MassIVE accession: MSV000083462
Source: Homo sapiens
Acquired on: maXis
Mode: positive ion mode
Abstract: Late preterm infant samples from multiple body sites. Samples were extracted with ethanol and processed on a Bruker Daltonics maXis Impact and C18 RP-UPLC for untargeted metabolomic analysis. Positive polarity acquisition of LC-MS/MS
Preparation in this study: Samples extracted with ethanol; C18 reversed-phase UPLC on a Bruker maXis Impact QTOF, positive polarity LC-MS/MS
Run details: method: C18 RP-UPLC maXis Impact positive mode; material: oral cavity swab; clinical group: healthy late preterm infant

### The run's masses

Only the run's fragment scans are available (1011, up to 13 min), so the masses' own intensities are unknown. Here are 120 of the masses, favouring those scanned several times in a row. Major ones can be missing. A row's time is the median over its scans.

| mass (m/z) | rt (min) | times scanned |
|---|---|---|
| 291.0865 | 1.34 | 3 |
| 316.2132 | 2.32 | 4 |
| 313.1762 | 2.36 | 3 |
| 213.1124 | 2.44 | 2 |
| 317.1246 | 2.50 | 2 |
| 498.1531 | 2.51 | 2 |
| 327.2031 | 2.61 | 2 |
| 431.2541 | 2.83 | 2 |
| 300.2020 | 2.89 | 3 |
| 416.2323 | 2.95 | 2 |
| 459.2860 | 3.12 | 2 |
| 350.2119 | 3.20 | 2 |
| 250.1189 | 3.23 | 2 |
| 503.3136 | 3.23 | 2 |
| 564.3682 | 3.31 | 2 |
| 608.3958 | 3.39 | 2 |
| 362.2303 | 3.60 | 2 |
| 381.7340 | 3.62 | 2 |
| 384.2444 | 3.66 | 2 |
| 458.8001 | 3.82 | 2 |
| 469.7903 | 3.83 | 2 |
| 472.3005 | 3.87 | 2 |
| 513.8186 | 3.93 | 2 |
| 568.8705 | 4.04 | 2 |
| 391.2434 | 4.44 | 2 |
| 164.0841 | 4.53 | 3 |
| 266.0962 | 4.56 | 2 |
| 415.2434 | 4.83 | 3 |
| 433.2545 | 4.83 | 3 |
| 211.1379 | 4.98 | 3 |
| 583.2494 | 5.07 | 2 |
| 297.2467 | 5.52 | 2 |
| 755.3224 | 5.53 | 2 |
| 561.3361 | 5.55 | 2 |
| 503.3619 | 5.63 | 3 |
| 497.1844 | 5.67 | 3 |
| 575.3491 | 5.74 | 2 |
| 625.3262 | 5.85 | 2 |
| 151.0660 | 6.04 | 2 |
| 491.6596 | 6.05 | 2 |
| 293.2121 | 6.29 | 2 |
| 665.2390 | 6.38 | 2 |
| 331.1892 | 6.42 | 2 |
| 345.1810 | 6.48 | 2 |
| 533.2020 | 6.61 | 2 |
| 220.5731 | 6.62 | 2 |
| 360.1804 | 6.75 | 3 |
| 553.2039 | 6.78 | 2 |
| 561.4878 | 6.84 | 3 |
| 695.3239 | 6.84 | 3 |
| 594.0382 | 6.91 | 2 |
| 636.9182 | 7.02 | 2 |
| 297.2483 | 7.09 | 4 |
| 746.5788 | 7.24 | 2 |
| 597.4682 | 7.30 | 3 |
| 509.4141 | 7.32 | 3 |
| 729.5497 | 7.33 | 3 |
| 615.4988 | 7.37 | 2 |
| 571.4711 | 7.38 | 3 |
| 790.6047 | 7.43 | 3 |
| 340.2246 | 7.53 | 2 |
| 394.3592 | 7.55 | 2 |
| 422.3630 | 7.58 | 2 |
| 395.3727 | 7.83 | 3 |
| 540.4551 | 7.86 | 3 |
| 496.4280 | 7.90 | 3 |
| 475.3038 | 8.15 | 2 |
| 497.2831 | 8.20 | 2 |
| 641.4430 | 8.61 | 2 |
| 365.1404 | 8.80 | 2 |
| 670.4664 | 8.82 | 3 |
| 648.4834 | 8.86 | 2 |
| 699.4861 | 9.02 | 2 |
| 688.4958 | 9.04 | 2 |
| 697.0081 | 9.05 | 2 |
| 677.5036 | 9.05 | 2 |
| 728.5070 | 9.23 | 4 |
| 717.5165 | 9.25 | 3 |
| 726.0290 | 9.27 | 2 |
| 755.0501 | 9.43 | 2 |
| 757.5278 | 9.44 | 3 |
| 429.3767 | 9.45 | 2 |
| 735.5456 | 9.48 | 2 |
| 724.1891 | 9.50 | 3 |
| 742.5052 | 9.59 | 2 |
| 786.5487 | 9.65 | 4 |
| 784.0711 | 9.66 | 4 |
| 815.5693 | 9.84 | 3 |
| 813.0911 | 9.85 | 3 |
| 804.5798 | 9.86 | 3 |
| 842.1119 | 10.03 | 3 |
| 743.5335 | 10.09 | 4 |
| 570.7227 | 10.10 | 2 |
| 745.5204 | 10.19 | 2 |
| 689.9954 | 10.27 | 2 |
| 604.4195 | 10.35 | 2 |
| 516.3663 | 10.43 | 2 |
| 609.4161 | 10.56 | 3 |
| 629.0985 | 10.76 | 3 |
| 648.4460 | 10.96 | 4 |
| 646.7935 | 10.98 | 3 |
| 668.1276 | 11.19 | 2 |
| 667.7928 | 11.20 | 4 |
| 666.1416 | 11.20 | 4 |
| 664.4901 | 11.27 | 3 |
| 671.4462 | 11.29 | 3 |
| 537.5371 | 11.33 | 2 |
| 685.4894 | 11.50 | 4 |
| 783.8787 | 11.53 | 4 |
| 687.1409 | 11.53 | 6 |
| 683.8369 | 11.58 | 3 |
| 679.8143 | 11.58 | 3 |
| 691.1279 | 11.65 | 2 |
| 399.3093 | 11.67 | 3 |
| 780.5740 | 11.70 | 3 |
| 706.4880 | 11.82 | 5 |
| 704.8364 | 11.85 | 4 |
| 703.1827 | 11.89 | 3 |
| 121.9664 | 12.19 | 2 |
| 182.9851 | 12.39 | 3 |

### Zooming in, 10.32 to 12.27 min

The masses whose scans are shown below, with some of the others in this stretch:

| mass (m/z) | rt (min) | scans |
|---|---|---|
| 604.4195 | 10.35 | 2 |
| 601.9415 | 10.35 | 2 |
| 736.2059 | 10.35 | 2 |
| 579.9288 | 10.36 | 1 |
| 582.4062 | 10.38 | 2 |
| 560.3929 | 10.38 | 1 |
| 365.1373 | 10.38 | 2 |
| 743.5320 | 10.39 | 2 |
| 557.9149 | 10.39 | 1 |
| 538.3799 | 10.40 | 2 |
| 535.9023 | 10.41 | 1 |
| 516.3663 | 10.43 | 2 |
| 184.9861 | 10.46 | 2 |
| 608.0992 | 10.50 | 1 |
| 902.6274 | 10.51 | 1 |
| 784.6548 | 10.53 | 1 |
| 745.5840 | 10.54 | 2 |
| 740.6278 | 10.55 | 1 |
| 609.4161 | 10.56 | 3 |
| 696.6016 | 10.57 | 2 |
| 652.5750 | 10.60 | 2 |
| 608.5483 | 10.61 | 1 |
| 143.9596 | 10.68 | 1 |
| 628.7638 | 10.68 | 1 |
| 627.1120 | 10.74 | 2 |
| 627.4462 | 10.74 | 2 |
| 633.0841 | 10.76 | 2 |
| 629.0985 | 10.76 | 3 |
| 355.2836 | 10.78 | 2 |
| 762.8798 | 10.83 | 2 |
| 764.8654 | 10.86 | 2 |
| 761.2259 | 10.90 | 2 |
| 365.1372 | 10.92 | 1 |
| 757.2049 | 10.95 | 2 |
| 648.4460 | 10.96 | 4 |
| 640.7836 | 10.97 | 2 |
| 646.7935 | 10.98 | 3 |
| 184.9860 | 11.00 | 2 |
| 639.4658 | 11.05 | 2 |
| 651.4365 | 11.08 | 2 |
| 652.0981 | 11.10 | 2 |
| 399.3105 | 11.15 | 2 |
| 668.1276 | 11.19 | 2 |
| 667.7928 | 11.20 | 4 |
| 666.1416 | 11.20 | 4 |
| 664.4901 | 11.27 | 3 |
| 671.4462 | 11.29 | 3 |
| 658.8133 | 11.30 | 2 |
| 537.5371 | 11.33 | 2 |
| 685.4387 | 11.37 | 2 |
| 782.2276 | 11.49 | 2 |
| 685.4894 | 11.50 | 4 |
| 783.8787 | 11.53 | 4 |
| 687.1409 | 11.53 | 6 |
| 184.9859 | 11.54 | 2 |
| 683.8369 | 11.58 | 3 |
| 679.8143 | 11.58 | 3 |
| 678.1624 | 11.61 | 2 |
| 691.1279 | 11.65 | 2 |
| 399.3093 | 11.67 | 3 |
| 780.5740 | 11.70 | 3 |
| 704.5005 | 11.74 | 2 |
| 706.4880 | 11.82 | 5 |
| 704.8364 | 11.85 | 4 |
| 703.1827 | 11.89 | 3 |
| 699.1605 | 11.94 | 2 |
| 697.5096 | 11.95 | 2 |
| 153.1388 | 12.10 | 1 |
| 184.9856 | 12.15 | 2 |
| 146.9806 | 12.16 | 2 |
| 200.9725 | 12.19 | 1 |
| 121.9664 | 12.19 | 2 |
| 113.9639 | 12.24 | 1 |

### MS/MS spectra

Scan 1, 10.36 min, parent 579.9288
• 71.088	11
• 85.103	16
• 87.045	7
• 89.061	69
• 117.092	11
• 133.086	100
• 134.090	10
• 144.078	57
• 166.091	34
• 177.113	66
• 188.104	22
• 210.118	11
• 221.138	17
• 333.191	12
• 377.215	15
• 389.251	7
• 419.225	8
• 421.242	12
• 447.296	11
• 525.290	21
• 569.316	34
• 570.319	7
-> By mass alone: 89.061 C4H9O2+, 87.045 C4H7O2+, 85.103 C6H13+. Commonly read as 89.061 (polyethylene glycol unit), though other structures fit. Formula: undetermined. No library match.

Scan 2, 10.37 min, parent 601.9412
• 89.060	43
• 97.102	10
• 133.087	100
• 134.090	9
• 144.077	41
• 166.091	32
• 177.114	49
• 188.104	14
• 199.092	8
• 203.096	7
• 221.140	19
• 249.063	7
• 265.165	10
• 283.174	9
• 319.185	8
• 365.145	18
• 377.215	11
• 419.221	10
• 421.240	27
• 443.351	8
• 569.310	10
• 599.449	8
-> By mass alone: 97.102 C7H13+, 89.060 C4H9O2+. Commonly read as 89.060 (polyethylene glycol unit), though other structures fit. Formula: undetermined. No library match.

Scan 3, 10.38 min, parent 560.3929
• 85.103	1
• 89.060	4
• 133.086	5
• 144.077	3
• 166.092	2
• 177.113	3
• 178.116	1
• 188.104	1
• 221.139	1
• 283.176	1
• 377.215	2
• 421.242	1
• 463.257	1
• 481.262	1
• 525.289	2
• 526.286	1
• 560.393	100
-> By mass alone: 89.060 C4H9O2+, 85.103 C6H13+. Commonly read as 89.060 (polyethylene glycol unit), though other structures fit. Candidate ion formulas, none certain: C28H54N3O8+, score 0.12. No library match.

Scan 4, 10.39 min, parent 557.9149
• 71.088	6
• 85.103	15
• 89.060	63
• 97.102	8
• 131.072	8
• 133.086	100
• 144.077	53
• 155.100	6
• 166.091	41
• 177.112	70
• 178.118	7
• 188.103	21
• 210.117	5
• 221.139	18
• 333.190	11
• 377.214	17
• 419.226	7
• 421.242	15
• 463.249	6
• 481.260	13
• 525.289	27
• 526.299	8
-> By mass alone: 97.102 C7H13+, 89.060 C4H9O2+, 85.103 C6H13+. Commonly read as 89.060 (polyethylene glycol unit), though other structures fit. Formula: undetermined. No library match.

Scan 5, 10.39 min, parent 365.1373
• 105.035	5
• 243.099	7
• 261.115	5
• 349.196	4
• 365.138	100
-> Ion formula probably C20H22NaO5+. Confidence 0.77.
Peak assignments: m/z 105.035 C7H5O+ | m/z 243.099 C13H16NaO3+ | m/z 261.115 C15H17O4+ | m/z 365.138 precursor

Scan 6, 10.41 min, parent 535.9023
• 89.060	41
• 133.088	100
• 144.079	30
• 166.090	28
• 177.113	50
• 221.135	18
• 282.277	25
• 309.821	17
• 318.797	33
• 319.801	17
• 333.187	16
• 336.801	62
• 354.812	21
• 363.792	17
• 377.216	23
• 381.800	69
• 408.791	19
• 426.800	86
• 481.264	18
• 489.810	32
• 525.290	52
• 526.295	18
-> Reads as inorganic or metal-containing ion. Confidence 0.80.

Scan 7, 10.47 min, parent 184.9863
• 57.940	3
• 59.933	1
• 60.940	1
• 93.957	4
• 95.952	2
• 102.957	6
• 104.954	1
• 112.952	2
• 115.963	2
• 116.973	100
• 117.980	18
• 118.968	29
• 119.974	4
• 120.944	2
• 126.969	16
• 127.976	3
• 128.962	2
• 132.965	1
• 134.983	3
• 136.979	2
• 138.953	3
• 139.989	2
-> Reads as inorganic or metal-containing ion. Confidence 0.80.

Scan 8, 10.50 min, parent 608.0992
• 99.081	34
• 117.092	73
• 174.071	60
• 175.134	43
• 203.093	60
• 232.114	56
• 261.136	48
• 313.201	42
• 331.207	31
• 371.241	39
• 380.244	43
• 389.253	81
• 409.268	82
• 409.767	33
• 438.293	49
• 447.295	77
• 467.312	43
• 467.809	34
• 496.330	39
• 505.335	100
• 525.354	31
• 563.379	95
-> By mass alone: 117.092 C6H13O2+. Formula: undetermined. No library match.

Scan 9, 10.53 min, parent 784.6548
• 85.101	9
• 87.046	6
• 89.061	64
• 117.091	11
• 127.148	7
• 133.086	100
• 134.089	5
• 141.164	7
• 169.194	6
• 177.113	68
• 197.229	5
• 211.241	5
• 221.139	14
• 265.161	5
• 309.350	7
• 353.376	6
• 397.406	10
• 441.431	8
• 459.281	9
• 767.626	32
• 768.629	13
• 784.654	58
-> Neutral losses: NH3 to 767.626. By mass alone: 141.164 C10H21+, 127.148 C9H19+, 89.061 C4H9O2+, 85.101 C6H13+. Commonly read as 89.061 (polyethylene glycol unit), though other structures fit. Formula: undetermined. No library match.

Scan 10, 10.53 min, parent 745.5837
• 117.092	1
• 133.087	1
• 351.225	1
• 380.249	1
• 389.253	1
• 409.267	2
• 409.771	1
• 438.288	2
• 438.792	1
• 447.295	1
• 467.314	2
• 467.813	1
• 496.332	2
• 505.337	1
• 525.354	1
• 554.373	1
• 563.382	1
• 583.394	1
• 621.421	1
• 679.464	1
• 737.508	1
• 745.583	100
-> Ion formula C40H82NaO10+; adduct and structure open. This ion alone may not settle the call.

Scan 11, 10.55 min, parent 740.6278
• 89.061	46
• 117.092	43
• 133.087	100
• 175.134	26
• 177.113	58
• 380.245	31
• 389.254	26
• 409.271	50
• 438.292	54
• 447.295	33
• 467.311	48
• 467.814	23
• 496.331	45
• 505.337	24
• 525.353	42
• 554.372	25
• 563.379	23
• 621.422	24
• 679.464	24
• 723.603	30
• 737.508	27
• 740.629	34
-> Ion formula C40H86NO10+; adduct and structure open. A better scan would help confirm this. Much of the strong signal is not assigned to this ion.

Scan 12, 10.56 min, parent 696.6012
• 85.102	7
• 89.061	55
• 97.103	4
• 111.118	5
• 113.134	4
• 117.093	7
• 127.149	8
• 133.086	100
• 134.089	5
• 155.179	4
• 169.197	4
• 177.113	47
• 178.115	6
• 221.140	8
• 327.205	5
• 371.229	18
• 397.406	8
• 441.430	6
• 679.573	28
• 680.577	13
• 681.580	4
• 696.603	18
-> Likely formula C38H78O9 ([M+NH4]+, ion C38H82NO9+). Confidence 0.89.
Peak assignments: m/z 85.102 C6H13+ | m/z 97.103 C7H13+ | m/z 111.118 C8H15+ | m/z 113.134 C8H17+ | m/z 127.149 C9H19+ | m/z 155.179 C11H23+ | m/z 169.197 C12H25+ | m/z 371.229 C16H35O9+ | m/z 679.573 C38H79O9+ | m/z 696.603 precursor
Candidates for C38H78O9 [M+NH4]+, with the chance of each: CCCCCCCCCCCCCCCCCCCCCCOCCOCCOCCOCCOCCOCCOCCOCCO (in silico) (0.17) | other (0.83)

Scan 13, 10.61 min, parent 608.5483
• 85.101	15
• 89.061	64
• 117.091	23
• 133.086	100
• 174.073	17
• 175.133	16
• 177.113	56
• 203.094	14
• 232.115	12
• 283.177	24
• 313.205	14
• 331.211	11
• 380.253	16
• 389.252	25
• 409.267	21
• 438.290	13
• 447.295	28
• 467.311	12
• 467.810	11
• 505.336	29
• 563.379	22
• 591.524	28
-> Ion formula probably C34H74NO7+. Confidence 0.56.
Peak assignments: m/z 85.101 C6H13+ | m/z 117.091 C6H13O2+ | m/z 175.133 C9H19O3+ | m/z 203.094 C9H15O5+ | m/z 283.177 C12H27O7+ | m/z 591.524 C34H71O7+
Candidates for C34H70O7 [M+NH4]+, with the chance of each: CCCCCCCCCCCCCCCCCCCCCCOCCOCCOCCOCCOCCOCCO (in silico) (0.15) | other (0.85)

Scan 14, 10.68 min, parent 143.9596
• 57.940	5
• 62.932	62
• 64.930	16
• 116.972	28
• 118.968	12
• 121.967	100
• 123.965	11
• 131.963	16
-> Reads as inorganic or metal-containing ion. Confidence 0.80.

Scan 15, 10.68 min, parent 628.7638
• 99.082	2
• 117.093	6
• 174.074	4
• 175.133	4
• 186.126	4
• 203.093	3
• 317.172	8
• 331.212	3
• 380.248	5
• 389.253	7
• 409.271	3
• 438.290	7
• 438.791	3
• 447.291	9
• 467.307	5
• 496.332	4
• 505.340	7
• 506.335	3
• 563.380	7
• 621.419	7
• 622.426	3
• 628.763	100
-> By mass alone: 117.093 C6H13O2+, 99.082 C6H11O+. Formula: undetermined. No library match.

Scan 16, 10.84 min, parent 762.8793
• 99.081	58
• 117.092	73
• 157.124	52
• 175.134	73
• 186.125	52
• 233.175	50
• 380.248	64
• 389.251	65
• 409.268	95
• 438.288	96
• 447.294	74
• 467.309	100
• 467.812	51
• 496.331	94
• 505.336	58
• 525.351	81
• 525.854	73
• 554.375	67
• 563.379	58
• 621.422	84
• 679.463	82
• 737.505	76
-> By mass alone: 157.124 C9H17O2+. Formula: undetermined. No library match.

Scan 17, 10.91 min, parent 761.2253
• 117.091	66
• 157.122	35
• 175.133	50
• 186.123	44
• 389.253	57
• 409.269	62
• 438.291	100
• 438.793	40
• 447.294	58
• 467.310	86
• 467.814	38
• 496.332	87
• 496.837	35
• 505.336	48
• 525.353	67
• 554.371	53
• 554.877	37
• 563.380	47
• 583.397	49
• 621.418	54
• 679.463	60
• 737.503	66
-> Formula: undetermined. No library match.

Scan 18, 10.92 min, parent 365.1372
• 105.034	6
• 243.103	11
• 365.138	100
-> Ion formula probably C20H22NaO5+. Confidence 0.63.
Peak assignments: m/z 105.034 C7H5O+ | m/z 243.103 C15H15O3+ | m/z 365.138 precursor
Candidates for C20H22O5 [M+Na]+, with the chance of each: Di(propylene glycol) dibenzoate, CC(COCC(C)OC(=O)c1ccccc1)OC(=O)c1ccccc1 (0.29) | 2-(2-benzoyloxypropoxy)propyl benzoate, CC(COC(=O)c1ccccc1)OCC(C)OC(=O)c1ccccc1 (0.09) | 3-(3-benzoyloxypropoxy)propyl benzoate, O=C(OCCCOCCCOC(=O)c1ccccc1)c1ccccc1 (0.06) | [2-(benzoyloxymethyl)-2-(hydroxymethyl)butyl] benzoate, CCC(CO)(COC(=O)c1ccccc1)COC(=O)c1ccccc1 (0.05) | other (0.51)

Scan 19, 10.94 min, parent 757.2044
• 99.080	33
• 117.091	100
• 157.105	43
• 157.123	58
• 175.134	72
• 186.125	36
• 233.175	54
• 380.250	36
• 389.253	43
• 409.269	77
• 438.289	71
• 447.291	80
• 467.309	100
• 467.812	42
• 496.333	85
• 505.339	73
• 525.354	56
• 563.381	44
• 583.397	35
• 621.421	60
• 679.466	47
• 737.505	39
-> Formula: undetermined. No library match.

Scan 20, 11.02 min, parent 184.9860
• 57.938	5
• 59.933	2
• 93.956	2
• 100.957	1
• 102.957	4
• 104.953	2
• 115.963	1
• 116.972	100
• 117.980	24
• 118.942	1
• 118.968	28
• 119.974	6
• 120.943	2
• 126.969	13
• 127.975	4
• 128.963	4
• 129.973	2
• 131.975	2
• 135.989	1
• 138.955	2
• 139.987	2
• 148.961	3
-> Reads as inorganic or metal-containing ion. Confidence 0.80.

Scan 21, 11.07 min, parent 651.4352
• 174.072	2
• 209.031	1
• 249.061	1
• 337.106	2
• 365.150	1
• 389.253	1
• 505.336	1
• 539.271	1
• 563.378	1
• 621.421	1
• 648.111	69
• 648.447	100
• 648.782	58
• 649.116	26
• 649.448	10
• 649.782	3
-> Ion formula probably C35H65NaO7P+. This ion alone may not settle the call. Much of the strong signal is not assigned to this ion.

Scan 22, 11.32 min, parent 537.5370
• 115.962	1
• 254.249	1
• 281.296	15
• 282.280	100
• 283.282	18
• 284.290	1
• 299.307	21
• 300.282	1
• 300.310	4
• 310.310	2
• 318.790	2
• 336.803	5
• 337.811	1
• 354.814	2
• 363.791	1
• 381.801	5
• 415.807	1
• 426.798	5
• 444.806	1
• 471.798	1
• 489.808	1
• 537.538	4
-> [M+H]+ of C34H68N2O2; a weak lead is N-[2-(hexadecanoylamino)ethyl]hexadecanamide, CCCCCCCCCCCCCCCC(=O)NCCNC(=O)CCCCCCCCCCCCCCC or something close to it. Confidence 0.53. Class: Fatty Acyls. A better scan would help confirm this.
Peak assignments: m/z 281.296 C18H37N2+ | m/z 282.280 C18H36NO+ | m/z 299.307 C18H39N2O+ | m/z 537.538 precursor

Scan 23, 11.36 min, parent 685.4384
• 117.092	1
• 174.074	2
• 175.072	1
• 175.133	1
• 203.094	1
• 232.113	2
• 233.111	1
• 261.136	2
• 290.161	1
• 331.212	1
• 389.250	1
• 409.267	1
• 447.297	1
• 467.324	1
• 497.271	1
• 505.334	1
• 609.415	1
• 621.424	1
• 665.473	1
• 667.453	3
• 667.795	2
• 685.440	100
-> Ion formula C42H63NaO4P+; adduct and structure open. This ion alone may not settle the call.

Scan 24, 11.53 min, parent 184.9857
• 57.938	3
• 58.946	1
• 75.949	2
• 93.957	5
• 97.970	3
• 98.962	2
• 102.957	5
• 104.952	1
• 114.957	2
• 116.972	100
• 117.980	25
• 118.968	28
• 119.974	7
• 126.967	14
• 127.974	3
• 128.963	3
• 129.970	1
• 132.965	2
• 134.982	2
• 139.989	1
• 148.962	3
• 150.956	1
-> Reads as inorganic or metal-containing ion. Confidence 0.80.

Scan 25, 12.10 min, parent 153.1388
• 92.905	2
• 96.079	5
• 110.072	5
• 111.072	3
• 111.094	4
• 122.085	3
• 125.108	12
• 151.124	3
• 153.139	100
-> Ion formula C9H17N2+; adduct and structure open. A better scan would help confirm this.

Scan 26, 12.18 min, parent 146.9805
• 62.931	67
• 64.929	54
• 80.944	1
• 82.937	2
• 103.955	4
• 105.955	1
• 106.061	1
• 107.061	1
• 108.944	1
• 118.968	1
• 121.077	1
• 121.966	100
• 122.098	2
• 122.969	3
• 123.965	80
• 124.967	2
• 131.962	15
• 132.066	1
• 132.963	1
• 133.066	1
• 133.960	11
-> Reads as inorganic or metal-containing ion. Confidence 0.80.

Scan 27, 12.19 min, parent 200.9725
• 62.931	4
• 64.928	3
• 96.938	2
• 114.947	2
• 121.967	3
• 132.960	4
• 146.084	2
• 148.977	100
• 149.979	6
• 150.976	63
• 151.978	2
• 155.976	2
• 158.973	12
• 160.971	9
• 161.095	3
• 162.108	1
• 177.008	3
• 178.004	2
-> Reads as inorganic or metal-containing ion. Confidence 0.80.

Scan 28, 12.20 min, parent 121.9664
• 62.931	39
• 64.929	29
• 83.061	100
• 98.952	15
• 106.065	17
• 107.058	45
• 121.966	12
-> Reads as inorganic or metal-containing ion. A better scan would help confirm this. Confidence 0.70.

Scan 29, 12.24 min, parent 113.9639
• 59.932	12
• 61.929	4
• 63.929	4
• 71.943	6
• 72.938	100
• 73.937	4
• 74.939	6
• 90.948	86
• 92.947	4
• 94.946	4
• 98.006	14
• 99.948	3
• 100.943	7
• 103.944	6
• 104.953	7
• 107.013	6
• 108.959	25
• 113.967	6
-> Reads as inorganic or metal-containing ion. Confidence 0.80.

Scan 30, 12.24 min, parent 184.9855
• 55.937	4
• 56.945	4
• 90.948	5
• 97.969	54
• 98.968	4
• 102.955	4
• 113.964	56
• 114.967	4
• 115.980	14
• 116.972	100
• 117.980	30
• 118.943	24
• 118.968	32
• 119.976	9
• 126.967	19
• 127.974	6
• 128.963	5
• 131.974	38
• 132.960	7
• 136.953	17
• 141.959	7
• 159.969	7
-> Reads as inorganic or metal-containing ion. Confidence 0.80.

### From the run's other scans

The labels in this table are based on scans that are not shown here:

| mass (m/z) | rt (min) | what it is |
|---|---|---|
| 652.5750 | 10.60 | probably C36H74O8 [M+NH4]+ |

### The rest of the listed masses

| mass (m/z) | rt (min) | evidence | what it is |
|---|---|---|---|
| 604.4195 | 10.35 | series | probably a PEG-type polymer or detergent, in a series with steps of C2H4O |
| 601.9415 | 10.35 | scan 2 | unknown |
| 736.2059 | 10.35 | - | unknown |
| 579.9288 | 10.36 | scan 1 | unknown |
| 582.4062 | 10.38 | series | probably a PEG-type polymer or detergent, in a series with steps of C2H4O |
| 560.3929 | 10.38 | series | probably a PEG-type polymer or detergent, in a series with steps of C2H4O |
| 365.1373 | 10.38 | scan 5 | tentatively C20H22NaO5+ |
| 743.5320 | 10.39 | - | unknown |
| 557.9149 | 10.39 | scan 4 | unknown |
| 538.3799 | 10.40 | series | probably a PEG-type polymer or detergent, in a series with steps of C2H4O |
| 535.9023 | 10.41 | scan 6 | probably an inorganic or metal-containing ion |
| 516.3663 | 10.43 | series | probably a PEG-type polymer or detergent, in a series with steps of C2H4O |
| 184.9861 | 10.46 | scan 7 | probably an inorganic or metal-containing ion |
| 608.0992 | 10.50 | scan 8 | unknown |
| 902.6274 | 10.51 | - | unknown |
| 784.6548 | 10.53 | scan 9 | unknown |
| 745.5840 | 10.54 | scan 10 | probably C40H82NaO10+ |
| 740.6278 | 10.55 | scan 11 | probably C40H86NO10+ (the spectrum may be mixed) |
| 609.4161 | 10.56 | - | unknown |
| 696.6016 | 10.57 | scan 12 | probably C38H78O9 [M+NH4]+ |
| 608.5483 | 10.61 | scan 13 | tentatively C34H74NO7+ |
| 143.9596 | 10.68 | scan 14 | probably an inorganic or metal-containing ion |
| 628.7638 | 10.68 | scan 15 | unknown |
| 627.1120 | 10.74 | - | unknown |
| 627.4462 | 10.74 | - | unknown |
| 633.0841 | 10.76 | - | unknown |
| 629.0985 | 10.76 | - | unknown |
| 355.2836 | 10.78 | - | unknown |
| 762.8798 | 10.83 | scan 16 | unknown |
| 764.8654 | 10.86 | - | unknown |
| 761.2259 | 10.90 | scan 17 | unknown |
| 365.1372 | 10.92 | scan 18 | tentatively C20H22NaO5+ |
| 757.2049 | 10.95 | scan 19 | unknown |
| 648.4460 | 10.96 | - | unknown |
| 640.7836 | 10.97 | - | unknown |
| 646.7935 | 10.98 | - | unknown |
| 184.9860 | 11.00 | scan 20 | probably an inorganic or metal-containing ion |
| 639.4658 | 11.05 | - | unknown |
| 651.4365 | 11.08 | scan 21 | tentatively C35H65NaO7P+ (the spectrum may be mixed) |
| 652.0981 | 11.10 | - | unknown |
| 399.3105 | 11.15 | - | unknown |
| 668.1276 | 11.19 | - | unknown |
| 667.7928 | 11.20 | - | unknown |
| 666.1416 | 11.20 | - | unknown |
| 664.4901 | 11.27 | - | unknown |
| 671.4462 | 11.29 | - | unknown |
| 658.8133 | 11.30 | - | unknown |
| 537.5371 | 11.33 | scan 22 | tentatively N-[2-(hexadecanoylamino)ethyl]hexadecanamide or an isomer, C34H68N2O2 [M+H]+, usually a lab contaminant |
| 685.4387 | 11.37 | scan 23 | probably C42H63NaO4P+ |
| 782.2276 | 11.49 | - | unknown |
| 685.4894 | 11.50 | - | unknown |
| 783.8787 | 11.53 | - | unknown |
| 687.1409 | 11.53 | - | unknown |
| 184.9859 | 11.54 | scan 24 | probably an inorganic or metal-containing ion |
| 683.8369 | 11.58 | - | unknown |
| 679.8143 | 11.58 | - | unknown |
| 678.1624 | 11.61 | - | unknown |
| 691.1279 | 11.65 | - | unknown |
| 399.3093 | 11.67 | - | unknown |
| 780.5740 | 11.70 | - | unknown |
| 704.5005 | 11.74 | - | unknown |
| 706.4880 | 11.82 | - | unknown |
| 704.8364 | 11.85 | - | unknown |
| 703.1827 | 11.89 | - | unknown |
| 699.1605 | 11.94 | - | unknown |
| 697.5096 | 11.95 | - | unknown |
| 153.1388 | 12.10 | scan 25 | probably C9H17N2+ |
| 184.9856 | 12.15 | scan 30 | probably an inorganic or metal-containing ion |
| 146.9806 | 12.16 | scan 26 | probably an inorganic or metal-containing ion |
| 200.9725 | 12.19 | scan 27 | probably an inorganic or metal-containing ion |
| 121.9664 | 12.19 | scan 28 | probably an inorganic or metal-containing ion |
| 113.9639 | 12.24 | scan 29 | probably an inorganic or metal-containing ion |